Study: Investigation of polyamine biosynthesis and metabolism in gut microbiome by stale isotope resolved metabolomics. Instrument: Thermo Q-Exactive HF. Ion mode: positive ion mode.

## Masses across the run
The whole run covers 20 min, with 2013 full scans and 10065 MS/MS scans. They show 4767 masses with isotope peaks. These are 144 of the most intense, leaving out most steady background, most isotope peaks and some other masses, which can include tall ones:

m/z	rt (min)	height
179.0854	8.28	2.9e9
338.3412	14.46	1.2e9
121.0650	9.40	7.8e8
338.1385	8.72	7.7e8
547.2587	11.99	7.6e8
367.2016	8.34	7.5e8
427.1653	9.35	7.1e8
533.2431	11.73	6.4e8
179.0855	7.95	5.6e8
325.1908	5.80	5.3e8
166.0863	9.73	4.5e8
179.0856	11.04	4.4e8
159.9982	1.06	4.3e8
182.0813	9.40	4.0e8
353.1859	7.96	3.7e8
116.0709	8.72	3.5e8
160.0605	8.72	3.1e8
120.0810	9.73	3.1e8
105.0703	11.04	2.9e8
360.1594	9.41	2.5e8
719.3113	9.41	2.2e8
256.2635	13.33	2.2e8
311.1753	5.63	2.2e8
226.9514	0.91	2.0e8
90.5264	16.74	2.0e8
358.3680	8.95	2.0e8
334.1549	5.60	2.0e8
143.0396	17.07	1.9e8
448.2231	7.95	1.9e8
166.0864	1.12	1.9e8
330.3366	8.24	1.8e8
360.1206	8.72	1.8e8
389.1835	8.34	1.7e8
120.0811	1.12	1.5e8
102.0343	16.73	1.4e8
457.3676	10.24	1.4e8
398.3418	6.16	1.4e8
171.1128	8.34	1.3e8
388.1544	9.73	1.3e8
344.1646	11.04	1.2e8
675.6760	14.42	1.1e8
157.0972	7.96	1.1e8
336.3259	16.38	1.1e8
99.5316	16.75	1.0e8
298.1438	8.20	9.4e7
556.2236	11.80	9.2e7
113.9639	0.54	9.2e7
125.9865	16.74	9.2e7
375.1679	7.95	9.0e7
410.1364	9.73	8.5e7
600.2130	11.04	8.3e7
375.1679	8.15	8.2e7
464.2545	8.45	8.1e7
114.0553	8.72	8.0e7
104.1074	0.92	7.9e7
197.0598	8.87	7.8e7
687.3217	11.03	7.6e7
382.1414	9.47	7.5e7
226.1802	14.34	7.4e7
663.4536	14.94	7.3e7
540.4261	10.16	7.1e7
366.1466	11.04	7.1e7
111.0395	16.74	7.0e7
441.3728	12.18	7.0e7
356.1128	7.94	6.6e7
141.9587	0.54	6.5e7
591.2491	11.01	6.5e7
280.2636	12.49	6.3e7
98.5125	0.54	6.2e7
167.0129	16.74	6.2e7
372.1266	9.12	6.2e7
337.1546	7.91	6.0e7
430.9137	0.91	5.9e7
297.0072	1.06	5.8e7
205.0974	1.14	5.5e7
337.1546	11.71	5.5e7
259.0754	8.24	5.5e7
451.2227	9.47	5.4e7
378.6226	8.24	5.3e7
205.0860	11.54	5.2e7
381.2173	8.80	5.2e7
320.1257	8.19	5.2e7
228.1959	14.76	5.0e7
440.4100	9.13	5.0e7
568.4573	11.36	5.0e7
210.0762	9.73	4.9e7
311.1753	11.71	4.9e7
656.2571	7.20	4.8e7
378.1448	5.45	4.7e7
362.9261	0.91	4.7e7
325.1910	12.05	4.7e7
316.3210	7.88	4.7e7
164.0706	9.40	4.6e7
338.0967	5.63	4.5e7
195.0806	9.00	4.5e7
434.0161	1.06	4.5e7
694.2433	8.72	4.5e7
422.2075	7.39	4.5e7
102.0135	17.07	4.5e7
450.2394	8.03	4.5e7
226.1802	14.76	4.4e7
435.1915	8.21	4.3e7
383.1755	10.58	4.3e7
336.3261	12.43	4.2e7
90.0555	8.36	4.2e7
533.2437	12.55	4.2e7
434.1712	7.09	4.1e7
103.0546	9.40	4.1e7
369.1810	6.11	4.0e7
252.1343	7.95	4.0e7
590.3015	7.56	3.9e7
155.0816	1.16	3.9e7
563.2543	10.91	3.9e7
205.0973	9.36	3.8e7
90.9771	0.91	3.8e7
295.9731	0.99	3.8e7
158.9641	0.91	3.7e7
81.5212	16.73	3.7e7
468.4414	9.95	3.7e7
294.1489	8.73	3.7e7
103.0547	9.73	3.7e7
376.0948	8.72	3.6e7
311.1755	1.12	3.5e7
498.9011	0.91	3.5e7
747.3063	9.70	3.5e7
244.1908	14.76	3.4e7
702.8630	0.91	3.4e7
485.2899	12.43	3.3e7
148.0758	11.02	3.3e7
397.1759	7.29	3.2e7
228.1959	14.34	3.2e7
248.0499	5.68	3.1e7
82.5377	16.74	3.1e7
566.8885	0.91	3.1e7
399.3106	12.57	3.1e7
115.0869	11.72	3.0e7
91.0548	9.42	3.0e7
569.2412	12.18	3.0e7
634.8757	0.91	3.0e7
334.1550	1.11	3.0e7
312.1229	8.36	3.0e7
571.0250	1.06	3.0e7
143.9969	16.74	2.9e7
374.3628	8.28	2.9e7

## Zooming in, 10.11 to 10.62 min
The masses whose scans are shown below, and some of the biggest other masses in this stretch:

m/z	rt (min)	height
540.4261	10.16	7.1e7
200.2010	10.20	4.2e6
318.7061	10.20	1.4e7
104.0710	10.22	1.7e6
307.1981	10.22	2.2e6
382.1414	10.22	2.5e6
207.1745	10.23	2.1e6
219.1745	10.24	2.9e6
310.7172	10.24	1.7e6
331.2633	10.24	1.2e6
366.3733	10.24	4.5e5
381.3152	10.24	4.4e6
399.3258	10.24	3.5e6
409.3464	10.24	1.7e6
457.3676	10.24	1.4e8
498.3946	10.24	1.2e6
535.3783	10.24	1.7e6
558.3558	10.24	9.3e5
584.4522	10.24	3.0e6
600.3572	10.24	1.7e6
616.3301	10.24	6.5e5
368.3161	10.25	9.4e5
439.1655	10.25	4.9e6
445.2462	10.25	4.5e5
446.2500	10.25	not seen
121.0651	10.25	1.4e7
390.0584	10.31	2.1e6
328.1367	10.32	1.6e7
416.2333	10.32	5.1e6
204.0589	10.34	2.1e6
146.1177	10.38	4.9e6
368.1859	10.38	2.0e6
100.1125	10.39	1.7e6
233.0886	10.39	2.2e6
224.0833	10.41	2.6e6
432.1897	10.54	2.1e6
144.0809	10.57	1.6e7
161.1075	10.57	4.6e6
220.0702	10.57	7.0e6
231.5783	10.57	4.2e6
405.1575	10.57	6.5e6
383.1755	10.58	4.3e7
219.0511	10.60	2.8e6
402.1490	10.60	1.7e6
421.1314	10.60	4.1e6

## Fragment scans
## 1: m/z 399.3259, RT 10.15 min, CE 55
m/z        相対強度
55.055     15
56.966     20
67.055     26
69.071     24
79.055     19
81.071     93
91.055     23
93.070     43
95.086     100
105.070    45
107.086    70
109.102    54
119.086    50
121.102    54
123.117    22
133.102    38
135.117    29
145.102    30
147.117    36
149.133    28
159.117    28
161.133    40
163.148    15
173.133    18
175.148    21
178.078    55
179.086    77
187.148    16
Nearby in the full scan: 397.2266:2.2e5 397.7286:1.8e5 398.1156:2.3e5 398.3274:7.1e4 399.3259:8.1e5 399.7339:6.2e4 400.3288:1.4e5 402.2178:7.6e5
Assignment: Ion formula probably C27H43O2+. This ion alone may not settle the call.
Fragment ions:
187.148 C14H19+
179.086 C14H11+
175.148 C13H19+
173.133 C13H17+
163.148 C12H19+
161.133 C12H17+
159.117 C12H15+
149.133 C11H17+
147.117 C11H15+
145.102 C11H13+
135.117 C10H15+
133.102 C10H13+
123.117 C9H15+
121.102 C9H13+
119.086 C9H11+
109.102 C8H13+
107.086 C8H11+
105.070 C8H9+
95.086 C7H11+
93.070 C7H9+
91.055 C7H7+
81.071 C6H9+
79.055 C6H7+
69.071 C5H9+
67.055 C5H7+
55.055 C4H7+

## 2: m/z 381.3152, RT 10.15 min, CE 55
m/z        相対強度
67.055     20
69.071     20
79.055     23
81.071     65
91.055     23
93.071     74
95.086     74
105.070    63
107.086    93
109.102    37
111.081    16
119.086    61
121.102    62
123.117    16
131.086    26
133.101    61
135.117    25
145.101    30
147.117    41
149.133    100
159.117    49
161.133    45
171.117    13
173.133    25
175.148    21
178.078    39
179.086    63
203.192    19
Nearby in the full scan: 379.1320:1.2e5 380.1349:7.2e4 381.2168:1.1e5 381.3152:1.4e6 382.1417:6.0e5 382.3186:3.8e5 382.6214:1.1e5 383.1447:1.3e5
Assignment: Ion formula probably C27H41O+.
Fragment ions:
179.086 C14H11+
175.148 C13H19+
173.133 C13H17+
171.117 C13H15+
161.133 C12H17+
159.117 C12H15+
149.133 C11H17+
147.117 C11H15+
145.101 C11H13+
135.117 C10H15+
133.101 C10H13+
131.086 C10H11+
123.117 C9H15+
121.102 C9H13+
119.086 C9H11+
111.081 C7H11O+
109.102 C8H13+
107.086 C8H11+
105.070 C8H9+
95.086 C7H11+
93.071 C7H9+
91.055 C7H7+
81.071 C6H9+
79.055 C6H7+
69.071 C5H9+
67.055 C5H7+

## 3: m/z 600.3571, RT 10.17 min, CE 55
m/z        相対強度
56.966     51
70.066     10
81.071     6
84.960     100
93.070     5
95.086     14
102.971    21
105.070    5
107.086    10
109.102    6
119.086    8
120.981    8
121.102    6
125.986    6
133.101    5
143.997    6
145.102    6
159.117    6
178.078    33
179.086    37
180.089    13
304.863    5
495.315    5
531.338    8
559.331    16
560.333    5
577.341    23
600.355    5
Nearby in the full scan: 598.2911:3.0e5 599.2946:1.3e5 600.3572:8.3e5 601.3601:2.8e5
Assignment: Small ions: 145.102 C11H13+, 121.102 C9H13+, 119.086 C9H11+, 109.102 C8H13+, 107.086 C8H11+, 95.086 C7H11+, 93.070 C7H9+, 81.071 C6H9+, 70.066 C4H8N+. No formula scored well. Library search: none.

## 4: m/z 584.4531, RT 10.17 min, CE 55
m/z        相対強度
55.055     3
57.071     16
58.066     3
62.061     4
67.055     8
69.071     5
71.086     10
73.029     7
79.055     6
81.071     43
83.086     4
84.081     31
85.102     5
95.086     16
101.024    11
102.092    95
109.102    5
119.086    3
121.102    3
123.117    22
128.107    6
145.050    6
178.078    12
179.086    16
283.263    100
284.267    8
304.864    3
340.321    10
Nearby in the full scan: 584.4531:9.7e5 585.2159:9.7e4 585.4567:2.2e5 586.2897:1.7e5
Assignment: C33H62NO7+; most likely C33H61NO7 as [M+H]+. No structure assigned.
Fragment ions:
340.321 C21H42NO2+
283.263 C18H35O2+
179.086 C14H11+
178.078 C14H10+•
145.050 C6H9O4+
128.107 C7H14NO+
123.117 C9H15+
109.102 C8H13+
102.092 C5H12NO+
101.024 C4H5O3+
95.086 C7H11+
85.102 C6H13+
84.081 C5H10N+
81.071 C6H9+
79.055 C6H7+
73.029 C3H5O2+
71.086 C5H11+
69.071 C5H9+
67.055 C5H7+
57.071 C4H9+

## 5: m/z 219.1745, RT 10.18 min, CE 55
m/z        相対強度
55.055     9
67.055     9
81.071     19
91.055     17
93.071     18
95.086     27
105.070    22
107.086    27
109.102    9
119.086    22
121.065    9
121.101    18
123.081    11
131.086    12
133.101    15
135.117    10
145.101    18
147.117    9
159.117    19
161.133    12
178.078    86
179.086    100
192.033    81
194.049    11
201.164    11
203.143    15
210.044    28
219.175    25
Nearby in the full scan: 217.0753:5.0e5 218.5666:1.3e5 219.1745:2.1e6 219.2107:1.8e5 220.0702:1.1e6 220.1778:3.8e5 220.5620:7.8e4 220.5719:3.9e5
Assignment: The ion is C15H23O+.

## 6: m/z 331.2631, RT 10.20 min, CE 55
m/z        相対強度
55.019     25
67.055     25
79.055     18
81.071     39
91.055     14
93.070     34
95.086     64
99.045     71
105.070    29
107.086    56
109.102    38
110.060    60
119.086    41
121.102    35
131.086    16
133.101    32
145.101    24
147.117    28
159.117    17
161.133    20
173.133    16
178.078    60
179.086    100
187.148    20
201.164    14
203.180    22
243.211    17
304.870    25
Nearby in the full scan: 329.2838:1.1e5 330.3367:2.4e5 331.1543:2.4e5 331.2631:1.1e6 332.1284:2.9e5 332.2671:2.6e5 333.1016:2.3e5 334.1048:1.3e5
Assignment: The ion is C22H35O2+.
Fragment ions:
243.211 C18H27+
203.180 C15H23+
201.164 C15H21+
187.148 C14H19+
173.133 C13H17+
161.133 C12H17+
159.117 C12H15+
147.117 C11H15+
145.101 C11H13+
133.101 C10H13+
131.086 C10H11+
121.102 C9H13+
119.086 C9H11+
109.102 C8H13+
107.086 C8H11+
105.070 C8H9+
99.045 C5H7O2+
95.086 C7H11+
93.070 C7H9+
91.055 C7H7+
81.071 C6H9+
79.055 C6H7+
67.055 C5H7+
55.019 C3H3O+

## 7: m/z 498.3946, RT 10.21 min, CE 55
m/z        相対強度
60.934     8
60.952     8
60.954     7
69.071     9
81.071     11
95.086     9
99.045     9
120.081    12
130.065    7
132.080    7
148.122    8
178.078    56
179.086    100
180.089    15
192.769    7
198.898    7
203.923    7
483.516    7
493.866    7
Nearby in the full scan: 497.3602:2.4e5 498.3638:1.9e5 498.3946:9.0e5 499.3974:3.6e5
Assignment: Ion formula probably C32H52NO3+.
Fragment ions:
179.086 C14H11+
178.078 C14H10+•
130.065 C9H8N+
120.081 C8H10N+
99.045 C5H7O2+
95.086 C7H11+
81.071 C6H9+
69.071 C5H9+

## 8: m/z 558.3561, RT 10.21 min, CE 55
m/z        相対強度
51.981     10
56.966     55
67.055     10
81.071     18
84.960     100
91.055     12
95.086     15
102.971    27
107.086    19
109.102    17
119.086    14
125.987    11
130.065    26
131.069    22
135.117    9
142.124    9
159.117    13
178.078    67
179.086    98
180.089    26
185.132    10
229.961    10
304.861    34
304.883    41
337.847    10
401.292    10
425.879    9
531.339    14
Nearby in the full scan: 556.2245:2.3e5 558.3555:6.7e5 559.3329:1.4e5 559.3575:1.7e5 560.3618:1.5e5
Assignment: Small ions: 159.117 C12H15+, 135.117 C10H15+, 130.065 C9H8N+, 119.086 C9H11+, 109.102 C8H13+, 107.086 C8H11+, 95.086 C7H11+, 91.055 C7H7+, 81.071 C6H9+, 67.055 C5H7+. Commonly read as 130.065 (indole methylene), though other structures fit. No formula scored well. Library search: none.

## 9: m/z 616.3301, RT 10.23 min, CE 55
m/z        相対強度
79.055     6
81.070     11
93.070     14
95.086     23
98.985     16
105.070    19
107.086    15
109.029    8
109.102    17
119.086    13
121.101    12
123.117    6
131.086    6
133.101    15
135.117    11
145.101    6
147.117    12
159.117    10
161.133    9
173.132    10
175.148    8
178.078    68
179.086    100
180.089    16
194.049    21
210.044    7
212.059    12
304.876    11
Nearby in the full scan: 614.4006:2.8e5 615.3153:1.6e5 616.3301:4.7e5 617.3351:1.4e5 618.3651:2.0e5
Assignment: Small ions: 161.133 C12H17+, 159.117 C12H15+, 147.117 C11H15+, 135.117 C10H15+, 133.101 C10H13+, 131.086 C10H11+, 123.117 C9H15+, 121.101 C9H13+, 119.086 C9H11+, 109.102 C8H13+, 109.029 C6H5O2+, 107.086 C8H11+, 105.070 C8H9+, 95.086 C7H11+, 93.070 C7H9+, 81.070 C6H9+, 79.055 C6H7+. No formula scored well. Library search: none.

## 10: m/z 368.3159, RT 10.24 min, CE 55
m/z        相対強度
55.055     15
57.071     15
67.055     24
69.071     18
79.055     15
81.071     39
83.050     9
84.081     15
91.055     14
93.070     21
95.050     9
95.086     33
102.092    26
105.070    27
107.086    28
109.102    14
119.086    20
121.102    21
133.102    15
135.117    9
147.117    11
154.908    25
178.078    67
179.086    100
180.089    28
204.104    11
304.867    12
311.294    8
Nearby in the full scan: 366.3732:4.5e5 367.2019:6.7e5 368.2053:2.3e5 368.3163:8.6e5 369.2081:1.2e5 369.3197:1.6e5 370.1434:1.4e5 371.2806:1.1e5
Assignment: The ion is C22H42NO3+.
Fragment ions:
147.117 C11H15+
135.117 C10H15+
133.102 C10H13+
121.102 C9H13+
119.086 C9H11+
109.102 C8H13+
107.086 C8H11+
105.070 C8H9+
95.086 C7H11+
95.050 C6H7O+
93.070 C7H9+
91.055 C7H7+
83.050 C5H7O+
81.071 C6H9+
79.055 C6H7+
69.071 C5H9+
67.055 C5H7+
57.071 C4H9+
55.055 C4H7+

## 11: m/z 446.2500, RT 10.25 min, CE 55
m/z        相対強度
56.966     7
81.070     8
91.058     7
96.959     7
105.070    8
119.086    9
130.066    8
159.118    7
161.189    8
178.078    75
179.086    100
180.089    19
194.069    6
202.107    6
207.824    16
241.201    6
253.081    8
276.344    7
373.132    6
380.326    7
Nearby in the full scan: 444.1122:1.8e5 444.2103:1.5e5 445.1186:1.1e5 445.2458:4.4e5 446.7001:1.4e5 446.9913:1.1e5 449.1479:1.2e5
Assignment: Small ions: 159.118 C12H15+, 130.066 C9H8N+, 119.086 C9H11+, 105.070 C8H9+, 81.070 C6H9+. No formula scored well. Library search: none.

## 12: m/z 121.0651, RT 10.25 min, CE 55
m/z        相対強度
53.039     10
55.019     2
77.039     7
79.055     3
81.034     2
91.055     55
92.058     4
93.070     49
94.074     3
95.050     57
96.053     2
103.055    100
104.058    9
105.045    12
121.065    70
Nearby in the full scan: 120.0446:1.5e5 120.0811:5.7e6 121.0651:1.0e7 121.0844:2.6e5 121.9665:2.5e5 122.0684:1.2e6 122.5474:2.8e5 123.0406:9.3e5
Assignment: The ion is C8H9O+. Possibly formed in the source.
Fragment ions:
121.065 precursor
103.055 C8H7+
95.050 C6H7O+
93.070 C7H9+
91.055 C7H7+
77.039 C6H5+
53.039 C4H5+

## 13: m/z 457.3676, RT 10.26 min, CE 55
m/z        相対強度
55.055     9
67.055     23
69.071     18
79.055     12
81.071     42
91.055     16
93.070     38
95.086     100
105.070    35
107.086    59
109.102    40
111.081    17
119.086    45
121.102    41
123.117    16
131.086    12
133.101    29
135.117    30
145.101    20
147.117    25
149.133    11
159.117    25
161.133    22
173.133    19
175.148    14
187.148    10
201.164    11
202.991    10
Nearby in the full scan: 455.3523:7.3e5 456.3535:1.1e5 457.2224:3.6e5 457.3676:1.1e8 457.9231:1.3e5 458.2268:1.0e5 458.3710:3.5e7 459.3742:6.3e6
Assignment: C30H49O3+; most likely C30H48O3 as [M+H]+. No structure assigned. Class: Prenol lipids.
Fragment ions:
201.164 C15H21+
187.148 C14H19+
175.148 C13H19+
173.133 C13H17+
161.133 C12H17+
159.117 C12H15+
149.133 C11H17+
147.117 C11H15+
145.101 C11H13+
135.117 C10H15+
133.101 C10H13+
131.086 C10H11+
123.117 C9H15+
121.102 C9H13+
119.086 C9H11+
111.081 C7H11O+
109.102 C8H13+
107.086 C8H11+
105.070 C8H9+
95.086 C7H11+
93.070 C7H9+
91.055 C7H7+
81.071 C6H9+
79.055 C6H7+
69.071 C5H9+
67.055 C5H7+
55.055 C4H7+

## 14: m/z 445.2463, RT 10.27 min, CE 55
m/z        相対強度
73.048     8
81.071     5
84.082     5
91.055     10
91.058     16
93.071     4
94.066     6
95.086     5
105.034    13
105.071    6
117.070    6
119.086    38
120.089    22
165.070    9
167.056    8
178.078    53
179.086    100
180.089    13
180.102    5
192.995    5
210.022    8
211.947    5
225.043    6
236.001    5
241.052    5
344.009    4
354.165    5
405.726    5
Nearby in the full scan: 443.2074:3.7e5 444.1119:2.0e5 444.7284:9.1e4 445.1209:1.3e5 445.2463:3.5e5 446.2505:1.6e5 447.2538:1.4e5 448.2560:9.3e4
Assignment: Small ions: 119.086 C9H11+, 117.070 C9H9+, 105.071 C8H9+, 95.086 C7H11+, 94.066 C6H8N+, 91.055 C7H7+. No formula scored well. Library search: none.

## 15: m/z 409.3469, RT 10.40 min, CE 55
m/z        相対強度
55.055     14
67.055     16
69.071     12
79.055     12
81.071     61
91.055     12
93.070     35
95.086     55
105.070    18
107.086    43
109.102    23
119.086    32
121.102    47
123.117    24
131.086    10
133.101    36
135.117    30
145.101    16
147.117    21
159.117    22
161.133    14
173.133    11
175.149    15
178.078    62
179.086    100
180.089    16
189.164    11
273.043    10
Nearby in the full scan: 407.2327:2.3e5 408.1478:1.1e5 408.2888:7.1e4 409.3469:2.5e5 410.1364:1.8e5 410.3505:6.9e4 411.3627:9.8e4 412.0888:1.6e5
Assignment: Ion formula probably C29H45O+.
Fragment ions:
189.164 C14H21+
179.086 C14H11+
175.149 C13H19+
173.133 C13H17+
161.133 C12H17+
159.117 C12H15+
147.117 C11H15+
145.101 C11H13+
135.117 C10H15+
133.101 C10H13+
131.086 C10H11+
123.117 C9H15+
121.102 C9H13+
119.086 C9H11+
109.102 C8H13+
107.086 C8H11+
105.070 C8H9+
95.086 C7H11+
93.070 C7H9+
91.055 C7H7+
81.071 C6H9+
79.055 C6H7+
69.071 C5H9+
67.055 C5H7+
55.055 C4H7+

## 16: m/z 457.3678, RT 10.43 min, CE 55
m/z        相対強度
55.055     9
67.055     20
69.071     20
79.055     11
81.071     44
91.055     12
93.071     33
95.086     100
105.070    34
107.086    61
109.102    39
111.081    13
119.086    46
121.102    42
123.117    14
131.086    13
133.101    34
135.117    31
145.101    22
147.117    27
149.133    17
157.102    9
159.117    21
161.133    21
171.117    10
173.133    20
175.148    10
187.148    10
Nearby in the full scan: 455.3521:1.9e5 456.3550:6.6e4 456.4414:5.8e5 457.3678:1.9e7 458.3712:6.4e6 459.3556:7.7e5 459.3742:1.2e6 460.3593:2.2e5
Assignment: The ion is C30H49O3+. Class: Prenol lipids.
Fragment ions:
187.148 C14H19+
175.148 C13H19+
173.133 C13H17+
171.117 C13H15+
161.133 C12H17+
159.117 C12H15+
157.102 C12H13+
149.133 C11H17+
147.117 C11H15+
145.101 C11H13+
135.117 C10H15+
133.101 C10H13+
131.086 C10H11+
123.117 C9H15+
121.102 C9H13+
119.086 C9H11+
111.081 C7H11O+
109.102 C8H13+
107.086 C8H11+
105.070 C8H9+
95.086 C7H11+
93.071 C7H9+
91.055 C7H7+
81.071 C6H9+
79.055 C6H7+
69.071 C5H9+
67.055 C5H7+
55.055 C4H7+

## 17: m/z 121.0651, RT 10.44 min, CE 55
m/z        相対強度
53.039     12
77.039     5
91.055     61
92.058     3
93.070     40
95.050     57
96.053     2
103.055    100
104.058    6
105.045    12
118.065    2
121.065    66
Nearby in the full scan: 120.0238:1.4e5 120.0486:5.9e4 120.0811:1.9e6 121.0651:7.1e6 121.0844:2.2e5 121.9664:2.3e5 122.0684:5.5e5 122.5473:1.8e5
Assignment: The ion is C8H9O+. Possibly formed in the source.
Fragment ions:
121.065 precursor
103.055 C8H7+
95.050 C6H7O+
93.070 C7H9+
91.055 C7H7+
77.039 C6H5+
53.039 C4H5+

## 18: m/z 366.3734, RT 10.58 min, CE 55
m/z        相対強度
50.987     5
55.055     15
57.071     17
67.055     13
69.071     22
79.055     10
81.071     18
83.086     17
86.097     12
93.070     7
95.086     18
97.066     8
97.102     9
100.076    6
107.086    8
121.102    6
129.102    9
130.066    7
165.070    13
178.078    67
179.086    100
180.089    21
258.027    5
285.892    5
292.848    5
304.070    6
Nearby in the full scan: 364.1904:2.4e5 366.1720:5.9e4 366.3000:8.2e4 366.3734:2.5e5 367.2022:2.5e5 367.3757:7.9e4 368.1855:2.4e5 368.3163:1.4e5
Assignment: The ion is C24H48NO+.

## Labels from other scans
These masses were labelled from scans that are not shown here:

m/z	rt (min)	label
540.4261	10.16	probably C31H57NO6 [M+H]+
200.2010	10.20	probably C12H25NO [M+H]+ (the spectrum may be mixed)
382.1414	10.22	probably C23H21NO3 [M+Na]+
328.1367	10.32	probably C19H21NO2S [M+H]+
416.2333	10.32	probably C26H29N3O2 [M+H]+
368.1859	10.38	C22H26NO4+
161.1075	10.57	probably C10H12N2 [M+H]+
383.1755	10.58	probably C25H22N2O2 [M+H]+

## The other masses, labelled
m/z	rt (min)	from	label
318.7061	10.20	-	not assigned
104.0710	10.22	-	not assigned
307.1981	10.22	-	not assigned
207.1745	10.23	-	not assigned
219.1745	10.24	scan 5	probably C15H23O+
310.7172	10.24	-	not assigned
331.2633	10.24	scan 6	C22H35O2+
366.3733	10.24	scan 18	probably C24H48NO+
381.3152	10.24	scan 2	tentatively C27H41O+
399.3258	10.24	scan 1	tentatively C27H43O2+
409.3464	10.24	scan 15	tentatively C29H45O+
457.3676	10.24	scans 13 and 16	probably C30H48O3 [M+H]+
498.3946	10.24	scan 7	tentatively C32H52NO3+
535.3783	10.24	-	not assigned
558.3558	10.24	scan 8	not assigned
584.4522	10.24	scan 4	probably C33H61NO7 [M+H]+
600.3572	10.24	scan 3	not assigned
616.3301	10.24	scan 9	not assigned
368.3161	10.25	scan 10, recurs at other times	C22H42NO3+ (perhaps background, or a peak's tail)
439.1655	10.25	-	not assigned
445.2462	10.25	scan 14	not assigned
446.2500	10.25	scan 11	not assigned
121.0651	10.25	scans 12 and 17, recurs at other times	C8H9O+ (perhaps background, or a peak's tail)
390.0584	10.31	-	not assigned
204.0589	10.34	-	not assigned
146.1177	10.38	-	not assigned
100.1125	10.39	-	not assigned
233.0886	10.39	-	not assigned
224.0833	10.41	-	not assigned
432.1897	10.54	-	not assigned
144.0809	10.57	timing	probably [M+H-NH3]+ of the molecule that gives 161.1075 (C10H12N2)
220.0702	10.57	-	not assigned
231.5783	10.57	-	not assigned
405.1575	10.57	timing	probably [M+Na]+ of the molecule that gives 383.1755 (C25H22N2O2)
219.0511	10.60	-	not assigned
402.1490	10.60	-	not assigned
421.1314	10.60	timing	probably [M+K]+ of the molecule that gives 383.1755 (C25H22N2O2)

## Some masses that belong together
- At 10.57 min, 2 masses probably come from one molecule, C10H12N2: 161.1075 [M+H]+ and 144.0809 [M+H-NH3]+.
- At 10.58 min, 3 masses probably come from one molecule, C25H22N2O2: 383.1755 [M+H]+, 405.1575 [M+Na]+ and 421.1314 [M+K]+.